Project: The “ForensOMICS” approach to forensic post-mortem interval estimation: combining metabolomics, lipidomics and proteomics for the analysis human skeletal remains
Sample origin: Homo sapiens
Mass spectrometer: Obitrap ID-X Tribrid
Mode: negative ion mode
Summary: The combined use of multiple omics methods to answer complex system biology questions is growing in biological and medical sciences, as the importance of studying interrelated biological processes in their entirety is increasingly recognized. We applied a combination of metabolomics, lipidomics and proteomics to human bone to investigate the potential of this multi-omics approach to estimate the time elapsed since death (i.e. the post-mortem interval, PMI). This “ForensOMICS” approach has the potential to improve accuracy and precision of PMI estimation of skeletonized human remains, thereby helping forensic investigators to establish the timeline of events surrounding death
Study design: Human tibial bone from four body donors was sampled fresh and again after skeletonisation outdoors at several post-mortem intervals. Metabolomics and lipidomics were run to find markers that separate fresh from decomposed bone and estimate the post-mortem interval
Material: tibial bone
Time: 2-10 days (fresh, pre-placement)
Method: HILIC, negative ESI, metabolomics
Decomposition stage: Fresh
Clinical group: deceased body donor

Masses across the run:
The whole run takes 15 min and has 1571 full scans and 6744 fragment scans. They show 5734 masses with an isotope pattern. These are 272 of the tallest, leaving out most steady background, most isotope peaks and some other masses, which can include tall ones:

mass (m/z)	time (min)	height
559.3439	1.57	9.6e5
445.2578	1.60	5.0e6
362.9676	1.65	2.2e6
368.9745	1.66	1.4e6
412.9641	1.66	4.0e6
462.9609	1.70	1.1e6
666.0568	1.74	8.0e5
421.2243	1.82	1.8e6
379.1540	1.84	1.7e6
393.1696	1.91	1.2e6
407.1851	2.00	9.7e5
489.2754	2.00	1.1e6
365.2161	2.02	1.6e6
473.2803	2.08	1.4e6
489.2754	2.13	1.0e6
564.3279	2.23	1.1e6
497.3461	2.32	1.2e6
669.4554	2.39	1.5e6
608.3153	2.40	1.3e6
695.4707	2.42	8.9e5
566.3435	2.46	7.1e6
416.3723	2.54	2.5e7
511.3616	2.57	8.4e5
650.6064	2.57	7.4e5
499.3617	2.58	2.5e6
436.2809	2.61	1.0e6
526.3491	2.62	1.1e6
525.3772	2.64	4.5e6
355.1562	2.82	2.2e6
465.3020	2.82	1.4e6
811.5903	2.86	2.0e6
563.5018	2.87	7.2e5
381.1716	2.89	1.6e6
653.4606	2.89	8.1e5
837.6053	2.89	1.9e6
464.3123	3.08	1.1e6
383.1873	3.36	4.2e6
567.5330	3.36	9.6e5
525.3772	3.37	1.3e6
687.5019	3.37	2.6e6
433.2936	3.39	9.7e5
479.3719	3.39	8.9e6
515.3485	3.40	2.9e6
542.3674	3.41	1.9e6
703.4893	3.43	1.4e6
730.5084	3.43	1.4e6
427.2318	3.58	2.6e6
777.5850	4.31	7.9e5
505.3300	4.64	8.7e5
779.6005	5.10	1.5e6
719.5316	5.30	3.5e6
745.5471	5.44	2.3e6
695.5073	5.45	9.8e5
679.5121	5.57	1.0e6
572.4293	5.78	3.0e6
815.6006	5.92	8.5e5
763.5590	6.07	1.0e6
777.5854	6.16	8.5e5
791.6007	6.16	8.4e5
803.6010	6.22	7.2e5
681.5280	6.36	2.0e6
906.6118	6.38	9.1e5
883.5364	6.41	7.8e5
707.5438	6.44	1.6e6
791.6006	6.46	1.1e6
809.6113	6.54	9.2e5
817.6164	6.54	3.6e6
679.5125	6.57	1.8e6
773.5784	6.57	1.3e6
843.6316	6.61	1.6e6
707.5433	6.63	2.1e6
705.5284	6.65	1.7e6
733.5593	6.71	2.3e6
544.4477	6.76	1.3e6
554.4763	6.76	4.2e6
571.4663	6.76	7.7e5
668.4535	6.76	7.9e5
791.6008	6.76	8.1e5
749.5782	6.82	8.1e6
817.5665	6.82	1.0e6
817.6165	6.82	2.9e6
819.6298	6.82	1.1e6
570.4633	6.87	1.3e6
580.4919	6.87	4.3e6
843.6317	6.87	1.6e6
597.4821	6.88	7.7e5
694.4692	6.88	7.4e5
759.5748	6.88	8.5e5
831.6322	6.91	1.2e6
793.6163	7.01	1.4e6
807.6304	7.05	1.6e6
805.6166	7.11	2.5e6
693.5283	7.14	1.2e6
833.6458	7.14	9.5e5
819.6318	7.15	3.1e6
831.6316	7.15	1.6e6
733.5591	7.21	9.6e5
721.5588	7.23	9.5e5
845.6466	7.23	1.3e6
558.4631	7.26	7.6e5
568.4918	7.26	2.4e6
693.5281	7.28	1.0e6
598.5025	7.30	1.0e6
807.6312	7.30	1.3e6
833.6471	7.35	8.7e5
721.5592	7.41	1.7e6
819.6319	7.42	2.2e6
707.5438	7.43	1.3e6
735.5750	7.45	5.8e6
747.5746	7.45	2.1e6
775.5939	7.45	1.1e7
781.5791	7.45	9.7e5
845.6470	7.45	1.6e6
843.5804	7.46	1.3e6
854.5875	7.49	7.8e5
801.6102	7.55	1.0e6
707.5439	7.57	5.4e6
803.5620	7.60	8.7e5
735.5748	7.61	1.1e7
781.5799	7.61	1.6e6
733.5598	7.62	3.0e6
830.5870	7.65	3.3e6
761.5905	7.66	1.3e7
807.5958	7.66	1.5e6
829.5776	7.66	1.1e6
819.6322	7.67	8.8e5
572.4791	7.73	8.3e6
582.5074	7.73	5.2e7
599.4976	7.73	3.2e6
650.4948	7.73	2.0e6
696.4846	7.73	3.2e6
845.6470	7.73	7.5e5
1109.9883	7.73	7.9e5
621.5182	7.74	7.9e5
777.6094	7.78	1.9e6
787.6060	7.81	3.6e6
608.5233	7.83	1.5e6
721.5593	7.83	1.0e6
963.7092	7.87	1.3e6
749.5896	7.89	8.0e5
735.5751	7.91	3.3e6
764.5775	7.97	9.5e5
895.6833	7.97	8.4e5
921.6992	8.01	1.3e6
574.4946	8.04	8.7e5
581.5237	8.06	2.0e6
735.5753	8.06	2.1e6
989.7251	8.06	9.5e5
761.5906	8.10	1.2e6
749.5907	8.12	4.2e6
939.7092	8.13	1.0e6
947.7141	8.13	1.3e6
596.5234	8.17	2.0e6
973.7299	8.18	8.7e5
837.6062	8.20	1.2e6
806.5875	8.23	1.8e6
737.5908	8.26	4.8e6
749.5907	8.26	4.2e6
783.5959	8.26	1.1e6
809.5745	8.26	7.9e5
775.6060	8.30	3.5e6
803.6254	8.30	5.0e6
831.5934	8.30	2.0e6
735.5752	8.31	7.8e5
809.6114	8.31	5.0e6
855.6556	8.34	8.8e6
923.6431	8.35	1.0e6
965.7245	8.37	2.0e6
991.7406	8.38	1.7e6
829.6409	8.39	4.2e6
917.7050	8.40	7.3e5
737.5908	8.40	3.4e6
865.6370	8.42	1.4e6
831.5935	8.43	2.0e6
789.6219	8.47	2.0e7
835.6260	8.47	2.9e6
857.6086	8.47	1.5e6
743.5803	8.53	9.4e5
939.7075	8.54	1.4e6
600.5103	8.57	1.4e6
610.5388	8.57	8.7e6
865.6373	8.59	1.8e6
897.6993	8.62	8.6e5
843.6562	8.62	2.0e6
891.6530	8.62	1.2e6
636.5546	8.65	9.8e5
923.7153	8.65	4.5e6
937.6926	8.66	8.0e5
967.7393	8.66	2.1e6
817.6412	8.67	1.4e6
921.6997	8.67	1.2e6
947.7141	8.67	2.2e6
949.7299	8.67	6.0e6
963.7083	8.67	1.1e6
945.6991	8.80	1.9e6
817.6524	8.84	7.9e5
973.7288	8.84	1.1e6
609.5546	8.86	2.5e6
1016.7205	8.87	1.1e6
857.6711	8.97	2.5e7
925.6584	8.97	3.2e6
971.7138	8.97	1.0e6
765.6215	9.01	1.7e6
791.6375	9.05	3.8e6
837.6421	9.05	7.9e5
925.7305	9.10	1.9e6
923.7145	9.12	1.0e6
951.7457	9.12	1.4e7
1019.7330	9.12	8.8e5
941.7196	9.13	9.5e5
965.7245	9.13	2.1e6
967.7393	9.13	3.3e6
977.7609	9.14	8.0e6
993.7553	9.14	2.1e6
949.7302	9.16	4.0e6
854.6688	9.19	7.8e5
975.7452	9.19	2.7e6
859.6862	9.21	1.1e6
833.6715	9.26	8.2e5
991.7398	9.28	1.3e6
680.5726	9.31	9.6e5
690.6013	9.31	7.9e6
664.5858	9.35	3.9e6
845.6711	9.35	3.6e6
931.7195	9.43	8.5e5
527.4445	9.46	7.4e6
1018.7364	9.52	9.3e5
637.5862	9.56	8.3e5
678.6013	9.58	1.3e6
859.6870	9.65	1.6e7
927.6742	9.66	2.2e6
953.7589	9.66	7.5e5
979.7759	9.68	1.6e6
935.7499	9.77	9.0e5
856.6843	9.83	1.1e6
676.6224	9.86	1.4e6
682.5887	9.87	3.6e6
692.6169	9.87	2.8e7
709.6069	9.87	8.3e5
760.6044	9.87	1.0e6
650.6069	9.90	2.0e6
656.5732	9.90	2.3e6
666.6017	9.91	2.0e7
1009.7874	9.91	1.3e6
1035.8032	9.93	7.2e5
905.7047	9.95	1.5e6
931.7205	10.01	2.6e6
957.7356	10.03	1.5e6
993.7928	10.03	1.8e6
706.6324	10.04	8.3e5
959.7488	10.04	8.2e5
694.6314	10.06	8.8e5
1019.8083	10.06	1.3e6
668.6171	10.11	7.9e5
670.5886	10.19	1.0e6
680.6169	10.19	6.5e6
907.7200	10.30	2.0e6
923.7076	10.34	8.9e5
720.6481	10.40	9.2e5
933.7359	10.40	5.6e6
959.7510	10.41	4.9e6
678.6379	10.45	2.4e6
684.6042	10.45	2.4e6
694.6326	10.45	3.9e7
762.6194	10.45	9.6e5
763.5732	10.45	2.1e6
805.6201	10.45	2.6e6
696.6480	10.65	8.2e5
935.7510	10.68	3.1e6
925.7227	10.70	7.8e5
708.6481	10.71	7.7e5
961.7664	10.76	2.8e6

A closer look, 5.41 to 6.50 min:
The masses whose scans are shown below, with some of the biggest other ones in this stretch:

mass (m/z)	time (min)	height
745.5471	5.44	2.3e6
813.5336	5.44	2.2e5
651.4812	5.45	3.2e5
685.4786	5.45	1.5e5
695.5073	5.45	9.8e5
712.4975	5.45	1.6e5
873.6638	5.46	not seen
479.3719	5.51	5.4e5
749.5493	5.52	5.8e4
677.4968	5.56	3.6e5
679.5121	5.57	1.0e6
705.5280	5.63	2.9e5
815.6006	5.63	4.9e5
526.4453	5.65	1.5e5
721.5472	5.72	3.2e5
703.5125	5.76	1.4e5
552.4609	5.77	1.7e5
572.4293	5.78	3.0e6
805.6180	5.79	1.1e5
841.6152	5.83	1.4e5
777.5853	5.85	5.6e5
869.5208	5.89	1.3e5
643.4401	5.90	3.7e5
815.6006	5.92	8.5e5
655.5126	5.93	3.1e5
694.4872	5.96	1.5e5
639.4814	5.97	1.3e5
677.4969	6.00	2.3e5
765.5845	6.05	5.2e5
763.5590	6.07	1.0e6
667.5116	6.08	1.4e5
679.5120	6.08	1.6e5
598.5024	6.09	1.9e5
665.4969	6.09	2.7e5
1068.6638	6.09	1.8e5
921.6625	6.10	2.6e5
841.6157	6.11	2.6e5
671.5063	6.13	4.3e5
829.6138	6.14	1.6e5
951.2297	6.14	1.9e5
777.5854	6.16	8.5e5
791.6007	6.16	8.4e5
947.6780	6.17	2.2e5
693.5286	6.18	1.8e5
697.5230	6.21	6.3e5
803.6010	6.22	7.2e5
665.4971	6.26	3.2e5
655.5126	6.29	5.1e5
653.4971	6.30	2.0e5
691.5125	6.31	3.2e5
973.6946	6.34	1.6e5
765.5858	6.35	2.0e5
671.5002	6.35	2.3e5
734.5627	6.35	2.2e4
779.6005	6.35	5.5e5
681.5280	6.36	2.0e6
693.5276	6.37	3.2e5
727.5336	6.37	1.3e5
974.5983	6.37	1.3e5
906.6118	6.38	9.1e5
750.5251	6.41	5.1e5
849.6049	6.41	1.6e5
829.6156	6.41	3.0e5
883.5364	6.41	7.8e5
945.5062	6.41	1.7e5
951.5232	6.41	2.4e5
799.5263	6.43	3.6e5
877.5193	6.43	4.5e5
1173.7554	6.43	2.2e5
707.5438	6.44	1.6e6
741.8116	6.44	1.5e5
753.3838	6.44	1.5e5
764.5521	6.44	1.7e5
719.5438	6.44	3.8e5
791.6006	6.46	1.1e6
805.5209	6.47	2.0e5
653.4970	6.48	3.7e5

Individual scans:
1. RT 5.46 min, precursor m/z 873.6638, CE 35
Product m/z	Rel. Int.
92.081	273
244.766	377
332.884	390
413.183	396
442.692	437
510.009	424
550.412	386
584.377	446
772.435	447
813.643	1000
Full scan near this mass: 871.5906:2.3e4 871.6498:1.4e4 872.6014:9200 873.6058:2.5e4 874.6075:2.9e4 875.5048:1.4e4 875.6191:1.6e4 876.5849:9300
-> Ion formula probably C48H94N2O9P-. A better scan would help confirm this.

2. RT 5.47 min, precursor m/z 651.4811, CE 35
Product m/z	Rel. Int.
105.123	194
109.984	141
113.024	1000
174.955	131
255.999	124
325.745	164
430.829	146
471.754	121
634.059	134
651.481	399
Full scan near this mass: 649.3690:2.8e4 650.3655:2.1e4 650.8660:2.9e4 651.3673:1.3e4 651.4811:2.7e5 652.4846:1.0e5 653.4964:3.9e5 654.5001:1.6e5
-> Ion formula probably C38H67O8-. A better scan would help confirm this. Estimated probability 0.75.
Peaks: 651.481: C38H67O8- precursor; 113.024: C5H5O3-

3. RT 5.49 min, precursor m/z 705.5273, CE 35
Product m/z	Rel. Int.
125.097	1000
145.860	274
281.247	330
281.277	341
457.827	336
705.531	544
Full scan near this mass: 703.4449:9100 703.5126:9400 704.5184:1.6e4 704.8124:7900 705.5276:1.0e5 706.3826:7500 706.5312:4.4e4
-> Ion formula probably C42H73O8-.
Peaks: 705.531: C42H73O8- precursor; 281.247: C18H33O2-; 125.097: C8H13O-

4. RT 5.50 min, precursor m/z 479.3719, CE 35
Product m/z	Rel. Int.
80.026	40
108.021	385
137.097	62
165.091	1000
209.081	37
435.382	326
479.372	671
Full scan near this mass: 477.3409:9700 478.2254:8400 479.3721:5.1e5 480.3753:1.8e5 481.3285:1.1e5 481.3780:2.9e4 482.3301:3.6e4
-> Likely formula C29H52O5 ([M-H]-, ion C29H51O5-). Estimated probability 0.99.
Peaks: 479.372: C29H51O5- precursor; 435.382: C28H51O3- (loss of CO2); 165.091: C10H13O2-; 137.097: C9H13O-

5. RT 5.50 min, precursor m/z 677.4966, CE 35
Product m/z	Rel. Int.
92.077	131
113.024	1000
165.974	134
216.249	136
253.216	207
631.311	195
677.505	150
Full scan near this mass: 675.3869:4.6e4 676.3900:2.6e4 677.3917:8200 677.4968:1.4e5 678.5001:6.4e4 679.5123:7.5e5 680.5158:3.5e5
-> Ion formula probably C40H69O8-. A better scan would help confirm this. Estimated probability 0.70.
Peaks: 677.505: C40H69O8- precursor; 253.216: C16H29O2-; 113.024: C5H5O3-

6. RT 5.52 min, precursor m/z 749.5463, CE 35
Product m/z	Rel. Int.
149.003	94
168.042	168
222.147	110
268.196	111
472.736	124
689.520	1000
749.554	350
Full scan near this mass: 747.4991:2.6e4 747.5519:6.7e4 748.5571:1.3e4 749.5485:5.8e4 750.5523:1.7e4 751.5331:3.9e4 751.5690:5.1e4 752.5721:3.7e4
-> A weak lead: SM 32:1;O3, C37H75N2O7P, [M+CH3COO]-. A better scan would help confirm this. Estimated probability 0.52.
Peaks: 689.520: C37H74N2O7P- (loss of C2H4O2); 222.147: C13H20NO2-; 168.042: C4H11NO4P-

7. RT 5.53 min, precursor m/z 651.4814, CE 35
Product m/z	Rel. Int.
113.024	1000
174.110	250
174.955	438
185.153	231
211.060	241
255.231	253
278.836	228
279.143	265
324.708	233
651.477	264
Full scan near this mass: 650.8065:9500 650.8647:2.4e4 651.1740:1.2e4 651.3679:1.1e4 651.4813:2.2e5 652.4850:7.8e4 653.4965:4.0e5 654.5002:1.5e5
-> Ion formula probably C38H67O8-. A better scan would help confirm this. Estimated probability 0.75.
Peaks: 651.477: C38H67O8- precursor; 279.143: C12H23O7-; 255.231: C16H31O2-; 211.060: C10H11O5-; 185.153: C11H21O2-; 113.024: C5H5O3-

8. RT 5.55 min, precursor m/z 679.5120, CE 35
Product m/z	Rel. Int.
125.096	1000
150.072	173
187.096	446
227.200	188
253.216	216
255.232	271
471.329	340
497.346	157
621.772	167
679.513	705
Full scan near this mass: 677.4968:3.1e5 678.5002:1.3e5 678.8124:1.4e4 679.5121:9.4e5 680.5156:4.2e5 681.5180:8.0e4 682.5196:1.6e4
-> Ion formula probably C40H71O8-.
Peaks: 679.513: C40H71O8- precursor; 497.346: C28H49O7- (loss of C12H22O); 471.329: C26H47O7-; 255.232: C16H31O2-; 253.216: C16H29O2-; 227.200: C14H27O2-; 187.096: C9H15O4-; 125.096: C8H13O-

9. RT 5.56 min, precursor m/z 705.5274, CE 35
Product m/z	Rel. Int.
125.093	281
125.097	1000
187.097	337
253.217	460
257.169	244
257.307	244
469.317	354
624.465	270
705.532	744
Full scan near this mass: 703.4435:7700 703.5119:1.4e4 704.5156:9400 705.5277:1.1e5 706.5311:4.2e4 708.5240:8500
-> Ion formula probably C42H73O8-.
Peaks: 705.532: C42H73O8- precursor; 469.317: C26H45O7-; 253.217: C16H29O2-; 187.097: C9H15O4-; 125.097: C8H13O-

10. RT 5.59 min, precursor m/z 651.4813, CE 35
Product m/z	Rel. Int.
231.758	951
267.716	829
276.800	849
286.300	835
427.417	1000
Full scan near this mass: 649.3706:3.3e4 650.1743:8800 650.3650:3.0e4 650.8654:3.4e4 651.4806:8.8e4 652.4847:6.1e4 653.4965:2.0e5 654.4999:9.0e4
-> Ion formula probably C38H67O8-. A better scan would help confirm this. Some main peaks are unassigned, so the spectrum may be mixed.

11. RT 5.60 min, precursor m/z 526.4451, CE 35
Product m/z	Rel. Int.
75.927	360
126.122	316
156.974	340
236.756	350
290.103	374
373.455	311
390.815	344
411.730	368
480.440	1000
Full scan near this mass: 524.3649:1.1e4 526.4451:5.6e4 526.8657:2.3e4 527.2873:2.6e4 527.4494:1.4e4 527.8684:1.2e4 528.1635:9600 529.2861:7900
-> Ion formula probably C31H60NO5-. Some main peaks are unassigned, so the spectrum may be mixed.

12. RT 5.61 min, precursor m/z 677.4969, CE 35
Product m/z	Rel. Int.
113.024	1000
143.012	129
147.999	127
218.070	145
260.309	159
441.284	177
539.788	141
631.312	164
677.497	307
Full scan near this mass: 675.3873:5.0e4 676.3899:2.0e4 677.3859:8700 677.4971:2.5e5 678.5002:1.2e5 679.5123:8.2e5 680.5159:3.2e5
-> Ion formula probably C40H69O8-. A better scan would help confirm this. Estimated probability 0.69.
Peaks: 677.497: C40H69O8- precursor; 441.284: C24H41O7-; 113.024: C5H5O3-

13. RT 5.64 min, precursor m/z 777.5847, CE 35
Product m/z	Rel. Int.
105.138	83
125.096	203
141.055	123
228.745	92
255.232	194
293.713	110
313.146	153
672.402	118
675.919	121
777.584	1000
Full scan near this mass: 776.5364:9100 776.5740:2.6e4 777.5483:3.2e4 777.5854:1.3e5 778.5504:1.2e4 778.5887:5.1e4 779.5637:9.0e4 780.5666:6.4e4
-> Composition C46H81O9-; not identified further. A better scan would help confirm this.

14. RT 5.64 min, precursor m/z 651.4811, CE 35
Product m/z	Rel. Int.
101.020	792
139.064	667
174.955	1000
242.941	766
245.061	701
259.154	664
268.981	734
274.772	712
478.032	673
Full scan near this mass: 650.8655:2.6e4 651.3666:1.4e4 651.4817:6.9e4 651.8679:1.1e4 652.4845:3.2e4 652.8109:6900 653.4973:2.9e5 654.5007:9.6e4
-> Ion formula probably C38H67O8-. A better scan would help confirm this. Some main peaks are unassigned, so the spectrum may be mixed.

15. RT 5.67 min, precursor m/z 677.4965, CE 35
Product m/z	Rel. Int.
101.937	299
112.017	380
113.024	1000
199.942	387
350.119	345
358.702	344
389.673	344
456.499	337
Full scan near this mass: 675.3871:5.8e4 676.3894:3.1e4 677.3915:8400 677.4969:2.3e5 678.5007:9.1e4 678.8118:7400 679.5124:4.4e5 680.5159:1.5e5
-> Ion formula probably C40H69O8-. A better scan would help confirm this.

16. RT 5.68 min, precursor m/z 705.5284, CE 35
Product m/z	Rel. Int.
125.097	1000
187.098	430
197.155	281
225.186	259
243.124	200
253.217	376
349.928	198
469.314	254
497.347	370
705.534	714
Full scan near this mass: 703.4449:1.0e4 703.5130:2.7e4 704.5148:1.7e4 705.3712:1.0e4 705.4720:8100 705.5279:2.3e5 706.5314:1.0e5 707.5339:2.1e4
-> Ion formula probably C42H73O8-.
Peaks: 705.534: C42H73O8- precursor; 497.347: C28H49O7-; 469.314: C26H45O7-; 253.217: C16H29O2-; 243.124: C12H19O5-; 225.186: C14H25O2-; 197.155: C12H21O2-; 187.098: C9H15O4-; 125.097: C8H13O-

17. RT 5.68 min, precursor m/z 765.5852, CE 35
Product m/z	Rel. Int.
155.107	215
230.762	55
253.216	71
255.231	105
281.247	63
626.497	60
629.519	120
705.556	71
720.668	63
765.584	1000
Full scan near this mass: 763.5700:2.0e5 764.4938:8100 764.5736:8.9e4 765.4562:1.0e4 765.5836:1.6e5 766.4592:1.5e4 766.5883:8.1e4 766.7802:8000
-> Ion formula probably C45H81O9-. A better scan would help confirm this.

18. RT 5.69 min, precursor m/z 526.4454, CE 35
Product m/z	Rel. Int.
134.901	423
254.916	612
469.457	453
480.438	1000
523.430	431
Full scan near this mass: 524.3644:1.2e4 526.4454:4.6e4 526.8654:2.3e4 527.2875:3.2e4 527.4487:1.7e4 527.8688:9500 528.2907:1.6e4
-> Ion formula probably C31H60NO5-. Some main peaks are unassigned, so the spectrum may be mixed.

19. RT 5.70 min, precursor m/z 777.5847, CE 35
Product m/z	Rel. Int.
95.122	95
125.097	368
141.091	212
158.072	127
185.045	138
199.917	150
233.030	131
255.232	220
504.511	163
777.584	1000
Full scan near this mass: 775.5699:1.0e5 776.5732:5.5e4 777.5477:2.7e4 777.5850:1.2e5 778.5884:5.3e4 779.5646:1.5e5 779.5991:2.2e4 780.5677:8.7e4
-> Ion formula probably C46H81O9-.
Peaks: 777.584: C46H81O9- precursor; 255.232: C16H31O2-; 233.030: C8H9O8-; 185.045: C8H9O5-; 141.091: C8H13O2-; 125.097: C8H13O-

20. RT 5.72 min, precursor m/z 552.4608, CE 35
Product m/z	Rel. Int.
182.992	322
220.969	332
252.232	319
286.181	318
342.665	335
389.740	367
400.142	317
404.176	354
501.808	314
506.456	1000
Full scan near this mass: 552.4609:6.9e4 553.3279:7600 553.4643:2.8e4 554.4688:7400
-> Ion formula probably C33H62NO5-. Some main peaks are unassigned, so the spectrum may be mixed.

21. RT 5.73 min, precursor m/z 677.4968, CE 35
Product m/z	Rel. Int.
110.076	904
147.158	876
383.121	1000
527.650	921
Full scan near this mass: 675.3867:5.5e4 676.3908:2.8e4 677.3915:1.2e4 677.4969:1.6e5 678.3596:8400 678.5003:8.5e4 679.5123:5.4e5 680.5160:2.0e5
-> Ion formula probably C40H69O8-. A better scan would help confirm this. Some main peaks are unassigned, so the spectrum may be mixed.

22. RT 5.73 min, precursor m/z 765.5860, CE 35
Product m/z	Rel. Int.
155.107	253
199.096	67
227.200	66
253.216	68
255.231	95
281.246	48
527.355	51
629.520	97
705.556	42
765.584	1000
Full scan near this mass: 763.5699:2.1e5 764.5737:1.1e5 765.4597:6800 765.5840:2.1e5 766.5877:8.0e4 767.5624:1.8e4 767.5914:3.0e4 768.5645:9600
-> Ion formula probably C45H81O9-.
Peaks: 765.584: C45H81O9- precursor; 527.355: C29H51O8-; 281.246: C18H33O2-; 255.231: C16H31O2-; 253.216: C16H29O2-; 227.200: C14H27O2-; 199.096: C10H15O4-; 155.107: C9H15O2-

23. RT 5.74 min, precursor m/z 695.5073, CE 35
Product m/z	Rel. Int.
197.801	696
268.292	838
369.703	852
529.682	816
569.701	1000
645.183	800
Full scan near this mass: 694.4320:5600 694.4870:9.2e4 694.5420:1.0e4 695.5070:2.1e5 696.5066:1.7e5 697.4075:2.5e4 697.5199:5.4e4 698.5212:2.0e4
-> Reads as inorganic or metal-containing ion. Estimated probability 0.65.

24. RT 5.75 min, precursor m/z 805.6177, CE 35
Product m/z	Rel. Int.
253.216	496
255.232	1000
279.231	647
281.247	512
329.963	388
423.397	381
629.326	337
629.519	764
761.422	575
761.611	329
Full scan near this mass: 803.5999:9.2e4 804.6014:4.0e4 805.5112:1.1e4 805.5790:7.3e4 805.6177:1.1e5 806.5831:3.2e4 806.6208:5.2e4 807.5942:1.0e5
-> Ion formula probably C48H83O9-. What was isolated is the M+2 isotope of that ion. Estimated probability 0.54.

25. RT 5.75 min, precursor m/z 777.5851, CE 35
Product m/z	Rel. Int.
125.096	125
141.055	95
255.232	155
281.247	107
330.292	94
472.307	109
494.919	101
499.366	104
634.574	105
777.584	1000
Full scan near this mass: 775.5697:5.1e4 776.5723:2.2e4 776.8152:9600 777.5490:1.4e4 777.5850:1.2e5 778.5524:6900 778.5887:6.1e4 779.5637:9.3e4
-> Composition C46H81O9-; not identified further. A better scan would help confirm this. Estimated probability 0.94.
Peaks: 777.584: C46H81O9- precursor; 499.366: C28H51O7-; 281.247: C18H33O2-; 255.232: C16H31O2-; 141.055: C7H9O3-; 125.096: C8H13O-

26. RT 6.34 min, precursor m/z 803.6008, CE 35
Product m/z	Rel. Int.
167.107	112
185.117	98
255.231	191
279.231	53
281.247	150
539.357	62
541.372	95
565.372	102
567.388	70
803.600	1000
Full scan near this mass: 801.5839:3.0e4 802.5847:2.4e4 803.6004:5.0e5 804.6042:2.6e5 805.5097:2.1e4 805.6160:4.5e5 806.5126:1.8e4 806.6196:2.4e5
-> Ion formula probably C48H83O9-.
Peaks: 803.600: C48H83O9- precursor; 567.388: C32H55O8-; 565.372: C32H53O8-; 541.372: C30H53O8-; 539.357: C30H51O8-; 281.247: C18H33O2-; 279.231: C18H31O2-; 255.231: C16H31O2-; 185.117: C10H17O3-; 167.107: C10H15O2-

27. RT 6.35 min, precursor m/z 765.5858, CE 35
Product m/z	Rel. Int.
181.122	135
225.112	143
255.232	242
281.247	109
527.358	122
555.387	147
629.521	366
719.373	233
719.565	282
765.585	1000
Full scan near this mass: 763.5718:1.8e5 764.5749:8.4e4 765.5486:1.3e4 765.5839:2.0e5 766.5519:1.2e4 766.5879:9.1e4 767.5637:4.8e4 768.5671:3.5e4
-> Ion formula probably C45H81O9-. A better scan would help confirm this. Estimated probability 0.71.
Peaks: 765.585: C45H81O9- precursor; 555.387: C31H55O8-; 527.358: C29H51O8-; 281.247: C18H33O2-; 255.232: C16H31O2-; 225.112: C12H17O4-; 181.122: C11H17O2-

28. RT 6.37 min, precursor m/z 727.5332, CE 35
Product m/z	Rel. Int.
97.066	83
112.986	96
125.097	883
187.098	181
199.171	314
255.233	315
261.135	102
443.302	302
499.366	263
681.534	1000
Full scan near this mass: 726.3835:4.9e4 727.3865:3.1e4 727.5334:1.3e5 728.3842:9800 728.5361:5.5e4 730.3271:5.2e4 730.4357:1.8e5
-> Composition C41H75O10-; not identified further. Estimated probability 0.94. Likely class: Glycerolipids. Another ion of the same compound would help confirm this.
Peaks: 681.534: C40H73O8- (loss of CH2O2); 499.366: C28H51O7-; 443.302: C24H43O7-; 261.135: C12H21O6-; 255.233: C16H31O2-; 199.171: C12H23O2-; 187.098: C9H15O4-; 125.097: C8H13O-; 97.066: C6H9O-

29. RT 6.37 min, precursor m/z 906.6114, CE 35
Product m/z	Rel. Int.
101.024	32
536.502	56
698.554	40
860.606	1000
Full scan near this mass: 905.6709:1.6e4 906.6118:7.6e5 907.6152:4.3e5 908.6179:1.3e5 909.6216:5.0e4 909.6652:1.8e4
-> Composition C47H88NO15-; not identified further. Estimated probability 0.99. Likely class: Sphingolipids.
Peaks: 860.606: C46H86NO13- (loss of CH2O2); 536.502: C34H66NO3-

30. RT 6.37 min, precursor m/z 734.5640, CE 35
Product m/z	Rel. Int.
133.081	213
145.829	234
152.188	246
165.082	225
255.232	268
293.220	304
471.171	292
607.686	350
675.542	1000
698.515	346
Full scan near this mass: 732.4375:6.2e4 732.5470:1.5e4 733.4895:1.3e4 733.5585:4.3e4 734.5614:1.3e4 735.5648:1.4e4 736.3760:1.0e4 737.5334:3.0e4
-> Ion formula probably C44H77O8-. What was isolated is the M+1 isotope of that ion.

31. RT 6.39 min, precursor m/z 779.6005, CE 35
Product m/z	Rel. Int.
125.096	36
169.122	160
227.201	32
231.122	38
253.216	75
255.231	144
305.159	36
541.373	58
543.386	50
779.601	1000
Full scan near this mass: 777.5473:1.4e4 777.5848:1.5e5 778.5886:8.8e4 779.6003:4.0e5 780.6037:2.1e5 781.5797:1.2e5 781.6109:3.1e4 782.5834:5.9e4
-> Ion formula probably C46H83O9-.
Peaks: 779.601: C46H83O9- precursor; 543.386: C30H55O8-; 541.373: C30H53O8-; 305.159: C14H25O7-; 255.231: C16H31O2-; 253.216: C16H29O2-; 231.122: C11H19O5-; 227.201: C14H27O2-; 169.122: C10H17O2-; 125.096: C8H13O-

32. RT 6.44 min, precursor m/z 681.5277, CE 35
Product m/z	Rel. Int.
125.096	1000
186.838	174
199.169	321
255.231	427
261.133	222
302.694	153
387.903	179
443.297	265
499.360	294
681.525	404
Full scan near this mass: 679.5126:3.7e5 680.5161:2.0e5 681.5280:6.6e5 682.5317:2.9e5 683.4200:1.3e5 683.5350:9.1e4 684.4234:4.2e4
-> Ion formula probably C40H73O8-.
Peaks: 681.525: C40H73O8- precursor; 499.360: C28H51O7- (loss of C12H22O); 443.297: C24H43O7-; 261.133: C12H21O6-; 255.231: C16H31O2-; 199.169: C12H23O2-; 125.096: C8H13O-

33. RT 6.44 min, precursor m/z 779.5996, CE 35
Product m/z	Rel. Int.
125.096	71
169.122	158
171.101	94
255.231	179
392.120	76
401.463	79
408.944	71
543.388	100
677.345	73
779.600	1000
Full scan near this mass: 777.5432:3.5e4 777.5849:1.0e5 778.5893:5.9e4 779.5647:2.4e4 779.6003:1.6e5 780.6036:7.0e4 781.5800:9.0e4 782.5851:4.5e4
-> Ion formula probably C46H83O9-. A better scan would help confirm this.

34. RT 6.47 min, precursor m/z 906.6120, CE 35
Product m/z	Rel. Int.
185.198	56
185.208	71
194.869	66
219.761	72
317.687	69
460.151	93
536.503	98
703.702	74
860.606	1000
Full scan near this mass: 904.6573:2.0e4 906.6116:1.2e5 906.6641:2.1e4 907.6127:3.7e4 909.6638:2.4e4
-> Ion formula probably C47H88NO15-. A better scan would help confirm this. Estimated probability 0.70.
Peaks: 860.606: C46H86NO13- (loss of CH2O2); 536.503: C34H66NO3-

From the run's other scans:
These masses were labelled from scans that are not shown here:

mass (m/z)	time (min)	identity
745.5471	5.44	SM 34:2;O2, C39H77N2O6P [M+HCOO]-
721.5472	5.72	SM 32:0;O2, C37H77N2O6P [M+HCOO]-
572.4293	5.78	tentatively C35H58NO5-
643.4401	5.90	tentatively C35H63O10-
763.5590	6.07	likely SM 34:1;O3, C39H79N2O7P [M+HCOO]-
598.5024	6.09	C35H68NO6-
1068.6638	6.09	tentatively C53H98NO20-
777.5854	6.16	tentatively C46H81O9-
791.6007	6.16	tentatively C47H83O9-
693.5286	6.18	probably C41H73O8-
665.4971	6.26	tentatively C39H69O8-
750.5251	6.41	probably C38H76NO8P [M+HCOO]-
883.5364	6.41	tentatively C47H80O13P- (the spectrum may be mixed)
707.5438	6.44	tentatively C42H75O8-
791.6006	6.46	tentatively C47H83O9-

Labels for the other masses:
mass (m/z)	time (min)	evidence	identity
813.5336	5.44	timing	probably [M+HCOO+HCOONa]- of the molecule that gives 745.5471 (SM 34:2;O2)
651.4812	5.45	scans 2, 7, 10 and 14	tentatively C38H67O8-
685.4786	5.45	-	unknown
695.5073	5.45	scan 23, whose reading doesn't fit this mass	unknown
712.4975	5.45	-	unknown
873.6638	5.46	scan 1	tentatively C48H94N2O9P- (not in the survey scan, so doubtful)
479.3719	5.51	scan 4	probably C29H52O5 [M-H]-
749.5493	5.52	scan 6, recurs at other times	tentatively SM 32:1;O3, C37H75N2O7P [M+CH3COO]- (perhaps background, or a peak's tail)
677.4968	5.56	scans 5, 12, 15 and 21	tentatively C40H69O8-
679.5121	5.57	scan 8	tentatively C40H71O8-
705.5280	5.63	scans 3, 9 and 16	tentatively C42H73O8-
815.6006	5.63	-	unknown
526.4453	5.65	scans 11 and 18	tentatively C31H60NO5- (the spectrum may be mixed)
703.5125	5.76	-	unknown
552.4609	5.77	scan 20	tentatively C33H62NO5- (the spectrum may be mixed)
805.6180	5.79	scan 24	perhaps an isotope peak of C48H83O9-
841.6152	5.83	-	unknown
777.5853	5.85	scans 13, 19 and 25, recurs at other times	probably C46H81O9- (perhaps background, or a peak's tail)
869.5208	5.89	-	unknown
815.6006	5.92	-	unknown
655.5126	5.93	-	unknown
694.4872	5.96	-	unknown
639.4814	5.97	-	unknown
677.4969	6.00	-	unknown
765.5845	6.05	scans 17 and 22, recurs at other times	tentatively C45H81O9- (perhaps background, or a peak's tail)
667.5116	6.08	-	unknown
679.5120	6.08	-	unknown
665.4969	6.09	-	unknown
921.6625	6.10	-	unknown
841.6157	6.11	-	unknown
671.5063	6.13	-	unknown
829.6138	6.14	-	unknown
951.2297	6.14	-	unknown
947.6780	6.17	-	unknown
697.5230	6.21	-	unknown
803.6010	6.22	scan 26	tentatively C48H83O9-
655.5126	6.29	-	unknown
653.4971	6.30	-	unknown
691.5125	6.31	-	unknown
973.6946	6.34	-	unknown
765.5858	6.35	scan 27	tentatively C45H81O9-
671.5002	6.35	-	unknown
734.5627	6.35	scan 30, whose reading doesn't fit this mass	unknown
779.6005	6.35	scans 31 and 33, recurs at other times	tentatively C46H83O9- (perhaps background, or a peak's tail)
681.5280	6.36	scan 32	tentatively C40H73O8-
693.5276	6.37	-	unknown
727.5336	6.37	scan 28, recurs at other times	probably C41H75O10- (perhaps background, or a peak's tail)
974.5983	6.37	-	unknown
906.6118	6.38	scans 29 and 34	C47H88NO15-
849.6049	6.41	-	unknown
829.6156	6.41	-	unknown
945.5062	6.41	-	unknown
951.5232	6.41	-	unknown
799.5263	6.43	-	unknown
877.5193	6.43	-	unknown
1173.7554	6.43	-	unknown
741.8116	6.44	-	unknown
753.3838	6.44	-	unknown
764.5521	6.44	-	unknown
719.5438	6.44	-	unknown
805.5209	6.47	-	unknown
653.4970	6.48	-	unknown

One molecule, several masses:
- At 5.44 min, 2 masses probably come from one molecule, SM 34:2;O2 (C39H77N2O6P): 745.5471 [M+HCOO]- and 813.5336 [M+HCOO+HCOONa]-.